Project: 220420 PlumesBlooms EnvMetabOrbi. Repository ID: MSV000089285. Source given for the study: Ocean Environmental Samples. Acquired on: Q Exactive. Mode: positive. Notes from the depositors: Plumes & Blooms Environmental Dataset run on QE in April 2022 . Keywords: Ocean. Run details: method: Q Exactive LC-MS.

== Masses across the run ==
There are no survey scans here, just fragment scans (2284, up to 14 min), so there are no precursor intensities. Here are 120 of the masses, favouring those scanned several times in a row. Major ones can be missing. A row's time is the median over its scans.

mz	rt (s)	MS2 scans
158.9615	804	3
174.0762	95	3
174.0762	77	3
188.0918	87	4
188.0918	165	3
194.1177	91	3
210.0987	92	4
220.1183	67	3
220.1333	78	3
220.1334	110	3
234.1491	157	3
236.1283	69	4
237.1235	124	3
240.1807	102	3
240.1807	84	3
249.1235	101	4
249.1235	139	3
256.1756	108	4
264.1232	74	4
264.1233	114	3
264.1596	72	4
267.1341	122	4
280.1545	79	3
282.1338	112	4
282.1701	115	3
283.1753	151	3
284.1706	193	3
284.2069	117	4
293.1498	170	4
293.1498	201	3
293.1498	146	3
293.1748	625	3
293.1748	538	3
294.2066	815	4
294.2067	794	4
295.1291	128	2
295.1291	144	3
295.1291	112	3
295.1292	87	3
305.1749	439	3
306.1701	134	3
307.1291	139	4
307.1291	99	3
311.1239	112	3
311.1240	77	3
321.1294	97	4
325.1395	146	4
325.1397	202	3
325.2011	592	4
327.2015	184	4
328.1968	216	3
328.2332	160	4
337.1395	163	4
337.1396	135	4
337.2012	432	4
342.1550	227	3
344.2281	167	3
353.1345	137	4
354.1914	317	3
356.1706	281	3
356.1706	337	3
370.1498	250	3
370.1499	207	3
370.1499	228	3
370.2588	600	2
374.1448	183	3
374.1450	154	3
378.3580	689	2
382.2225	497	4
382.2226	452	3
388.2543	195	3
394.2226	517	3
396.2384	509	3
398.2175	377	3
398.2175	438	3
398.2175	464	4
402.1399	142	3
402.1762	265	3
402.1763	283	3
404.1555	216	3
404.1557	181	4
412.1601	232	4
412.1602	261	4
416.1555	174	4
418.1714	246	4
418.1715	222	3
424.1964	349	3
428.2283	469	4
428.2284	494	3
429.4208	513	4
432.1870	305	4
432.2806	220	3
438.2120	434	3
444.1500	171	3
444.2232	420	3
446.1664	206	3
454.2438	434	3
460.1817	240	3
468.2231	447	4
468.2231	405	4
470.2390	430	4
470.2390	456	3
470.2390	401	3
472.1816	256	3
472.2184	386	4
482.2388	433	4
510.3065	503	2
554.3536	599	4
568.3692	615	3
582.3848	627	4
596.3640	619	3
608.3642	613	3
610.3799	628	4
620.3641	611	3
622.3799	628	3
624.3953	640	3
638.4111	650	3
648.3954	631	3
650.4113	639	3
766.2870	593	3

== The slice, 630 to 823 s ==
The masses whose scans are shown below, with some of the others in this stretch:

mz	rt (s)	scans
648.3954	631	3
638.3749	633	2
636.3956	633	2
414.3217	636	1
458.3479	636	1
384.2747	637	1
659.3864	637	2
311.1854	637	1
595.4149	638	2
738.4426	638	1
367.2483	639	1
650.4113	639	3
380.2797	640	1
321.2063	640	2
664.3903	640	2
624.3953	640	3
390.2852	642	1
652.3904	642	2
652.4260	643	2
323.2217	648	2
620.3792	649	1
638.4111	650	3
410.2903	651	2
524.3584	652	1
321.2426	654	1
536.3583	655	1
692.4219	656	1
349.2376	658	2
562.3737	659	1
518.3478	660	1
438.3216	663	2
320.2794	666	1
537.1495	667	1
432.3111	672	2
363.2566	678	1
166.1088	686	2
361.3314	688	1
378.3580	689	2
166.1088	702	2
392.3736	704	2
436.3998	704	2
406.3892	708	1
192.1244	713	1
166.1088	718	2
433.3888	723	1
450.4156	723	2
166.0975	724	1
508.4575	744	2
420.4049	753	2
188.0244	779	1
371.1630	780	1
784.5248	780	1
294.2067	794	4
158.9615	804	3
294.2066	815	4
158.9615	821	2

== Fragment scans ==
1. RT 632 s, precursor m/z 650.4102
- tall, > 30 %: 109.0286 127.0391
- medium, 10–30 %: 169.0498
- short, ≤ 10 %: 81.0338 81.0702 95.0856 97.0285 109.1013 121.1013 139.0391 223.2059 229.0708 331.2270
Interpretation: Likely formula C32H56O12 ([M+NH4]+, ion C32H60NO12+). Confidence 0.92. Likely class: Saccharolipids.
Peaks:
81.0338 C5H5O+
97.0285 C5H5O2+
109.0286 C6H5O2+
109.1013 C8H13+
127.0391 C6H7O3+
139.0391 C7H7O3+
169.0498 C8H9O4+
223.2059 C15H27O+

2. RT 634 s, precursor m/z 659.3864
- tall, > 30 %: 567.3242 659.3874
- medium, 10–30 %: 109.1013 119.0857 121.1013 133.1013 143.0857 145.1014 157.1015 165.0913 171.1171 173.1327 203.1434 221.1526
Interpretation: Fragments with one fitting formula: 173.1327 C13H17+, 171.1171 C13H15+, 165.0913 C10H13O2+, 157.1015 C12H13+, 145.1014 C11H13+, 143.0857 C11H11+, 133.1013 C10H13+, 121.1013 C9H13+, 119.0857 C9H11+, 109.1013 C8H13+. Formula candidates: C31H55N4O11+ 0.21.

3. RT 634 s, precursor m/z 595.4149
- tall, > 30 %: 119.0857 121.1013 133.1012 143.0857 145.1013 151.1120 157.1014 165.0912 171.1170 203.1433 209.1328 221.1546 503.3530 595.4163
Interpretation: Formula candidates: C41H55O3+ 0.84. Top candidate: [M+H]+ of C41H54O3. Under C41H55O3+: assigned product ions: 503.3530 C34H47O3+, 221.1546 C14H21O2+, 209.1328 C16H17+, 203.1433 C14H19O+, 171.1170 C13H15+, 165.0912 C10H13O2+, 157.1014 C12H13+, 151.1120 C10H15O+, 145.1013 C11H13+, 143.0857 C11H11+, 133.1012 C10H13+, 121.1013 C9H13+, 119.0857 C9H11+. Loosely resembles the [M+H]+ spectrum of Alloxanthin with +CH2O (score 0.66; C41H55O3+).

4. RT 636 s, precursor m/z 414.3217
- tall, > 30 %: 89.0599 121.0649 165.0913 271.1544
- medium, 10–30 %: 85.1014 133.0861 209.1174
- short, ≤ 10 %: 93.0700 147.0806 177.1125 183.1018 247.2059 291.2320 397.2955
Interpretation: Likely formula C23H40O5 ([M+NH4]+, ion C23H44NO5+). Confidence 1.00.
Peaks:
85.1014 C6H13+
93.0700 C7H9+
121.0649 C8H9O+
147.0806 C10H11O+
165.0913 C10H13O2+
183.1018 C10H15O3+
209.1174 C12H17O3+
271.1544 C14H23O5+
397.2955 C23H41O5+

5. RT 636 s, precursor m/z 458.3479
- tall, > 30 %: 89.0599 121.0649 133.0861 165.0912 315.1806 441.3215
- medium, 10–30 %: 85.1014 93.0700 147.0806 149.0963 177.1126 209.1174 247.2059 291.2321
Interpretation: Likely formula C25H44O6 ([M+NH4]+, ion C25H48NO6+). Confidence 1.00. Likely class: Benzene and substituted derivatives.
Peaks:
85.1014 C6H13+
93.0700 C7H9+
121.0649 C8H9O+
147.0806 C10H11O+
149.0963 C10H13O+
165.0912 C10H13O2+
209.1174 C12H17O3+
247.2059 C17H27O+
315.1806 C16H27O6+
441.3215 C25H45O6+
Candidates for C25H44O6 [M+NH4]+, with the chance of each:
0.28 CCCCCCC(C)(C)c1ccc(OCCOCCOCCOCCOCCO)cc1
0.14 CCCCCCCCCc1ccc(OCCOCCOCCOCCOCCO)cc1
0.58 something else

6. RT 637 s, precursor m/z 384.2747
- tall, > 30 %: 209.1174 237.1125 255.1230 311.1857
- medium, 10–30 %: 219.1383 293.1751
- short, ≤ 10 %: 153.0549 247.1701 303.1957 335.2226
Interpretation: Ion formula probably C21H38NO5+. Confidence 0.66.
Peaks:
209.1174 C12H17O3+
255.1230 C13H19O5+
303.1957 C19H27O3+
311.1857 C17H27O5+
335.2226 C20H31O4+

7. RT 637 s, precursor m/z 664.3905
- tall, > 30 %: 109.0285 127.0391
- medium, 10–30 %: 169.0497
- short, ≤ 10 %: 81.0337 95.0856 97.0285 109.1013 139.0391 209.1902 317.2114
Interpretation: Likely formula C32H54O13 ([M+NH4]+, ion C32H58NO13+). Confidence 0.89.
Peaks:
81.0337 C5H5O+
95.0856 C7H11+
97.0285 C5H5O2+
109.0285 C6H5O2+
109.1013 C8H13+
127.0391 C6H7O3+
139.0391 C7H7O3+
169.0497 C8H9O4+
209.1902 C14H25O+
317.2114 C20H29O3+

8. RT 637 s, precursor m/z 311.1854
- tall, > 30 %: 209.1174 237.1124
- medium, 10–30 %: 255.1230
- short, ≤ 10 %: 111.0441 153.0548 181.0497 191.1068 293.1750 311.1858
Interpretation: Ion formula probably C17H27O5+. Confidence 0.83.
Peaks:
153.0548 C8H9O3+
181.0497 C9H9O4+
191.1068 C12H15O2+
209.1174 C12H17O3+
237.1124 C13H17O4+
255.1230 C13H19O5+
293.1750 C17H25O4+
311.1858 precursor

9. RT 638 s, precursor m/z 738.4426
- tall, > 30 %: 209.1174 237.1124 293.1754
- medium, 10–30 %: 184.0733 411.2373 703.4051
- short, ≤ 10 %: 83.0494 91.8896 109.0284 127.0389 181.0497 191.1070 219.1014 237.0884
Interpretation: Mass differences fit H2O + NH3 to 703.4051. Formula candidates: C39H64NO12+ 0.69. Under C39H64NO12+: assigned ions: 703.4051 C39H59O11+, 411.2373 C22H35O7+, 293.1754 C17H25O4+, 237.1124 C13H17O4+, 219.1014 C13H15O3+, 209.1174 C12H17O3+, 191.1070 C12H15O2+, 181.0497 C9H9O4+, 127.0389 C6H7O3+, 109.0284 C6H5O2+, 83.0494 C5H7O+.

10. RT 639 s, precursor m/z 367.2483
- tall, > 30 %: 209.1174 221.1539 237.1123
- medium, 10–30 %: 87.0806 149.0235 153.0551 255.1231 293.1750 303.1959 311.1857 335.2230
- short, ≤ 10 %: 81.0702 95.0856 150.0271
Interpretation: Likely formula C21H34O5 ([M+H]+, ion C21H35O5+). Confidence 0.82.
Peaks:
81.0702 C6H9+
87.0806 C5H11O+
95.0856 C7H11+
149.0235 C8H5O3+
153.0551 C8H9O3+
209.1174 C12H17O3+
221.1539 C14H21O2+
237.1123 C13H17O4+
255.1231 C13H19O5+
293.1750 C17H25O4+
303.1959 C19H27O3+
311.1857 C17H27O5+
335.2230 C20H31O4+

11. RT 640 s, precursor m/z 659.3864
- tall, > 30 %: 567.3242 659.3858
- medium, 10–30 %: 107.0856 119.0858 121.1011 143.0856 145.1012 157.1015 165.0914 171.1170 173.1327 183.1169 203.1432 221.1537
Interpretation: Fragments with one fitting formula: 173.1327 C13H17+, 171.1170 C13H15+, 165.0914 C10H13O2+, 157.1015 C12H13+, 145.1012 C11H13+, 143.0856 C11H11+, 121.1011 C9H13+, 119.0858 C9H11+, 107.0856 C8H11+. Formula candidates: C41H56O5P+ 0.24; C31H55N4O11+ 0.20.

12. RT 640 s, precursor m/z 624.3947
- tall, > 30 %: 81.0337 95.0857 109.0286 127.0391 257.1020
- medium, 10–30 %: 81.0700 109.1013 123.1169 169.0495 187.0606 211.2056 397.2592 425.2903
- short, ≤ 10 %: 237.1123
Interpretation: Tentatively CCCCCCCCCCCCCCCC(=O)OC1C(O)C(COC(C)=O)OC(OCC(O)C(O)CO)C1OC(C)=O or a related isomer (C30H54O12, [M+NH4]+). Confidence 0.52. Likely class: Saccharolipids.
Peaks:
81.0337 C5H5O+
81.0700 C6H9+
95.0857 C7H11+
109.0286 C6H5O2+
109.1013 C8H13+
123.1169 C9H15+
127.0391 C6H7O3+
169.0495 C8H9O4+
187.0606 C8H11O5+
211.2056 C14H27O+
237.1123 C13H17O4+
257.1020 C12H17O6+
Candidates for C30H54O12 [M+NH4]+, with the chance of each:
0.09 CCCCCCCCCCCCCCCC(=O)OC1C(O)C(COC(C)=O)OC(OCC(O)C(O)CO)C1OC(C)=O
0.03 CCCCCCCCCCCCCCCC(=O)OC1C(OC(C)=O)C(CO)OC(OCC(O)C(O)CO)C1OC(C)=O (in silico)
0.88 something else

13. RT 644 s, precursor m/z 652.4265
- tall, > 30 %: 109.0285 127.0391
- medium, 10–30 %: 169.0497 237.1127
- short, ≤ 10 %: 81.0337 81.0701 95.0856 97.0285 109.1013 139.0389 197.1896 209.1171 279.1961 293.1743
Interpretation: Fragments with one fitting formula: 169.0497 C8H9O4+, 139.0389 C7H7O3+, 127.0391 C6H7O3+, 109.1013 C8H13+, 109.0285 C6H5O2+, 97.0285 C5H5O2+, 81.0337 C5H5O+.

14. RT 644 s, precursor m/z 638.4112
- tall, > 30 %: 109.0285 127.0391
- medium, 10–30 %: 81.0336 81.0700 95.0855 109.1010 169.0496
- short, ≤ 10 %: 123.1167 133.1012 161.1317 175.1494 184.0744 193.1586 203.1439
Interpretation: Ion formula probably C31H60NO12+. Confidence 0.54.
Peaks:
81.0336 C5H5O+
81.0700 C6H9+
95.0855 C7H11+
109.0285 C6H5O2+
109.1010 C8H13+
123.1167 C9H15+
127.0391 C6H7O3+
133.1012 C10H13+
161.1317 C12H17+
169.0496 C8H9O4+
193.1586 C13H21O+
203.1439 C14H19O+
Candidates for C31H56O12 [M+NH4]+, with the chance of each:
0.27 CCCCCCCCC=CCCCCCCC(C)C(=O)OC1C(O)C(CO)OC1(CO)OC1OC(CO)C(O)C(O)C1O
0.06 CCCCCCCCC=CCCCCCCC(C)C(=O)OCC1(OC2OC(CO)C(O)C(O)C2O)OC(CO)C(O)C1O
0.04 CCCCCC(C=CCCCCCCCC(=O)OC1C(CO)OC(OC2C(C)OC(CO)C(O)C2O)C(O)C1O)C(C)O
0.63 something else

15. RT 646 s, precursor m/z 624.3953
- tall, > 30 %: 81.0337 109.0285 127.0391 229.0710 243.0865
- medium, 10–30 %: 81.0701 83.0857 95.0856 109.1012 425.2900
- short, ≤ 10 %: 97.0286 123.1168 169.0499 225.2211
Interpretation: Tentatively CCCCCCCCCCCCCCCC(=O)OC1C(O)C(COC(C)=O)OC(OCC(O)C(O)CO)C1OC(C)=O or a related isomer (C30H54O12, [M+NH4]+). Confidence 0.52. Likely class: Saccharolipids.
Peaks:
81.0337 C5H5O+
81.0701 C6H9+
83.0857 C6H11+
95.0856 C7H11+
97.0286 C5H5O2+
109.0285 C6H5O2+
109.1012 C8H13+
123.1168 C9H15+
127.0391 C6H7O3+
169.0499 C8H9O4+
225.2211 C15H29O+
229.0710 C10H13O6+
243.0865 C11H15O6+
Candidates for C30H54O12 [M+NH4]+, with the chance of each:
0.09 CCCCCCCCCCCCCCCC(=O)OC1C(O)C(COC(C)=O)OC(OCC(O)C(O)CO)C1OC(C)=O
0.03 CCCCCCCCCCCCCCCC(=O)OC1C(OC(C)=O)C(CO)OC(OCC(O)C(O)CO)C1OC(C)=O (in silico)
0.88 something else

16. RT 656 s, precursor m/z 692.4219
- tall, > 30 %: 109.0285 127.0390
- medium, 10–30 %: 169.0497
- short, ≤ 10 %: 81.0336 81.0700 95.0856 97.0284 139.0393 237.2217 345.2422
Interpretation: Ion formula probably C34H62NO13+. Confidence 0.51.
Peaks:
81.0336 C5H5O+
81.0700 C6H9+
95.0856 C7H11+
97.0284 C5H5O2+
109.0285 C6H5O2+
127.0390 C6H7O3+
139.0393 C7H7O3+
169.0497 C8H9O4+
237.2217 C16H29O+
345.2422 C22H33O3+

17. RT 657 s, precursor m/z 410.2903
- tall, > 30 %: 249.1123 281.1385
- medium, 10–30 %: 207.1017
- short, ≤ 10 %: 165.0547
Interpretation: Formula candidates: C23H40NO5+ 0.19.

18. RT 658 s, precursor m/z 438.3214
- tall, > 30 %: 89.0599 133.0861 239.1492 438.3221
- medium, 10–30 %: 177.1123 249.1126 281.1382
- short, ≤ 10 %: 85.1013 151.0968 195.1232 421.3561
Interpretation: Fragments with one fitting formula: 151.0968 C6H15O4+, 133.0861 C6H13O3+, 89.0599 C4H9O2+, 85.1013 C6H13+. Often a marker: 133.0861 (polyethylene glycol unit), 89.0599 (polyethylene glycol unit); isomers are possible.

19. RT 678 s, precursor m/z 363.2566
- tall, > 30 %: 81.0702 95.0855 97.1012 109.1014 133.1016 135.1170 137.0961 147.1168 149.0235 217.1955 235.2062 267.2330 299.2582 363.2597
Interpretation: Formula candidates: C19H39O4S+ 0.51. Top candidate: [M+H]+ of C19H38O4S. Under C19H39O4S+: assigned ions: 299.2582 C18H35O3+, 267.2330 C17H31O2+, 235.2062 C16H27O+, 217.1955 C16H25+, 147.1168 C11H15+, 137.0961 C9H13O+, 135.1170 C10H15+, 133.1016 C10H13+, 109.1014 C8H13+, 97.1012 C7H13+, 95.0855 C7H11+, 81.0702 C6H9+.

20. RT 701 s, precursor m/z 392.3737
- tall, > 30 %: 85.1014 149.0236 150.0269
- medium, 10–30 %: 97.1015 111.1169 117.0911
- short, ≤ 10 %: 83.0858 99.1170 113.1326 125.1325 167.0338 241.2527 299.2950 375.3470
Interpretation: Likely formula C22H46O4 ([M+NH4]+, ion C22H50NO4+).

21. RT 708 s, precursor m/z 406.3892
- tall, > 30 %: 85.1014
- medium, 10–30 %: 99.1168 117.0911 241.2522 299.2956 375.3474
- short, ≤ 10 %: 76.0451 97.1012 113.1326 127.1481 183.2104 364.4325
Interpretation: Ion formula probably C23H52NO4+. Confidence 0.64.
Peaks:
85.1014 C6H13+
97.1012 C7H13+
99.1168 C7H15+
113.1326 C8H17+
117.0911 C6H13O2+
127.1481 C9H19+
183.2104 C13H27+
375.3474 C22H47O4+
Candidates for C23H48O4 [M+NH4]+, with the chance of each:
0.15 CCCCCCCCCCCCCOCC(C)OCC(C)OCC(C)OC (in silico)
0.85 something else

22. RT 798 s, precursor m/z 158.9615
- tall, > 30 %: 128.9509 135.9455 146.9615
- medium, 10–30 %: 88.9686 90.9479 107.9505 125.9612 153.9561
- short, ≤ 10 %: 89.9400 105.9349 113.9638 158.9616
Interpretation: Likely salt cluster ion. Confidence 0.80.

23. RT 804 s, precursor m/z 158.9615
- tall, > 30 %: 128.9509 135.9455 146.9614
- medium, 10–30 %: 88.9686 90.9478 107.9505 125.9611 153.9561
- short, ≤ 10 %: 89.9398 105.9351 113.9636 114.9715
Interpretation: Likely salt cluster ion. Confidence 0.80.

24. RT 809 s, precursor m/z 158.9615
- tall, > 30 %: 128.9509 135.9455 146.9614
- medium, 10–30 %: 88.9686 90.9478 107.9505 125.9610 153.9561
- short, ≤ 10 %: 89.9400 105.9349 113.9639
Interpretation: Likely salt cluster ion. Confidence 0.80.

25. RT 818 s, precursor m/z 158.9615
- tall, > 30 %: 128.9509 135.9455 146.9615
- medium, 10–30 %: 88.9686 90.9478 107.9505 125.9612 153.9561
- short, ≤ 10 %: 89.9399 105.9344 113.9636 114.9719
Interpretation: Likely salt cluster ion. Confidence 0.80.

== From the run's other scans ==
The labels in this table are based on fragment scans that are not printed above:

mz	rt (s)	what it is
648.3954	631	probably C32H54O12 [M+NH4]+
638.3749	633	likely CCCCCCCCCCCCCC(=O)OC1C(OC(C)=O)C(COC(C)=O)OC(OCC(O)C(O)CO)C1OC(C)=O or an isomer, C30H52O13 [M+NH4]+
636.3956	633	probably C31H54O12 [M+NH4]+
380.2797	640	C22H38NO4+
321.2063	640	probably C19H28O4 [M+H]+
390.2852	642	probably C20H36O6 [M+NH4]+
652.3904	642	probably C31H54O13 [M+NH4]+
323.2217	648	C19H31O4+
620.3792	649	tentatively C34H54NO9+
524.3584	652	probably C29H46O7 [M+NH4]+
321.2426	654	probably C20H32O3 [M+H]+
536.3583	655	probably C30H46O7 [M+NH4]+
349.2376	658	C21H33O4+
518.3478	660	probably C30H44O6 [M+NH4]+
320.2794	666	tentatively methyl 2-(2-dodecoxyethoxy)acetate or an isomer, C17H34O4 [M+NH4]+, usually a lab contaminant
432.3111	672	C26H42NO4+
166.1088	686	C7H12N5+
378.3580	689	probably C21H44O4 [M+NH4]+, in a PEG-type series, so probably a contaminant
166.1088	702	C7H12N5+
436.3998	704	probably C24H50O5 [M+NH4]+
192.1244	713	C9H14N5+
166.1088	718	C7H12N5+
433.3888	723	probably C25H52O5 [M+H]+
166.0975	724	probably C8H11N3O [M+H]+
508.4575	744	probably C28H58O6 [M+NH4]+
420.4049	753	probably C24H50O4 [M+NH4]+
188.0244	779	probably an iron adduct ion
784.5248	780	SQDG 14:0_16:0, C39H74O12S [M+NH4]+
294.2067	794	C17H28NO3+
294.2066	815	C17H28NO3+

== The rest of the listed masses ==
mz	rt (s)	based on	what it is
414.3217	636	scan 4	probably C23H40O5 [M+NH4]+
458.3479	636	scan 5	probably C25H44O6 [M+NH4]+
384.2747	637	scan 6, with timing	probably [M+NH4]+ of the molecule that gives 367.2483 (C21H34O5)
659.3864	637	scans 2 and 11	unknown
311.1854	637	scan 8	tentatively C17H27O5+
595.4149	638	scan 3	unknown
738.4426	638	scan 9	unknown
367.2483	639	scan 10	probably C21H34O5 [M+H]+
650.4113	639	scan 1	probably C32H56O12 [M+NH4]+
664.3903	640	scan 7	probably C32H54O13 [M+NH4]+
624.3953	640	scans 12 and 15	tentatively CCCCCCCCCCCCCCCC(=O)OC1C(O)C(COC(C)=O)OC(OCC(O)C(O)CO)C1OC(C)=O or an isomer, C30H54O12 [M+NH4]+
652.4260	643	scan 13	unknown
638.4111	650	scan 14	tentatively C31H60NO12+
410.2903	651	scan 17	unknown
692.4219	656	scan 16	tentatively C34H62NO13+
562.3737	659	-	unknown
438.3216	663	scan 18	unknown
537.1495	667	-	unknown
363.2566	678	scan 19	unknown
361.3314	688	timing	probably [M+H]+ of the molecule that gives 378.3580 (C21H44O4), in a PEG-type series, so probably a contaminant
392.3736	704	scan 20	probably C22H46O4 [M+NH4]+
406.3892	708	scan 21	tentatively C23H52NO4+
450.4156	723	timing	probably [M+NH4]+ of the molecule that gives 433.3888 (C25H52O5)
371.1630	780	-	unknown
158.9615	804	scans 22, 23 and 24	probably a salt cluster ion
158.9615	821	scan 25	probably a salt cluster ion

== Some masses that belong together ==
- At 639 s, 2 masses probably come from one molecule, C21H34O5: 367.2483 [M+H]+ and 384.2747 [M+NH4]+.
- At 689 s, 2 masses probably come from one molecule, C21H44O4, in a PEG-type series, so probably a contaminant: 378.3580 [M+NH4]+ and 361.3314 [M+H]+.
- At 723 s, 2 masses probably come from one molecule, C25H52O5: 433.3888 [M+H]+ and 450.4156 [M+NH4]+.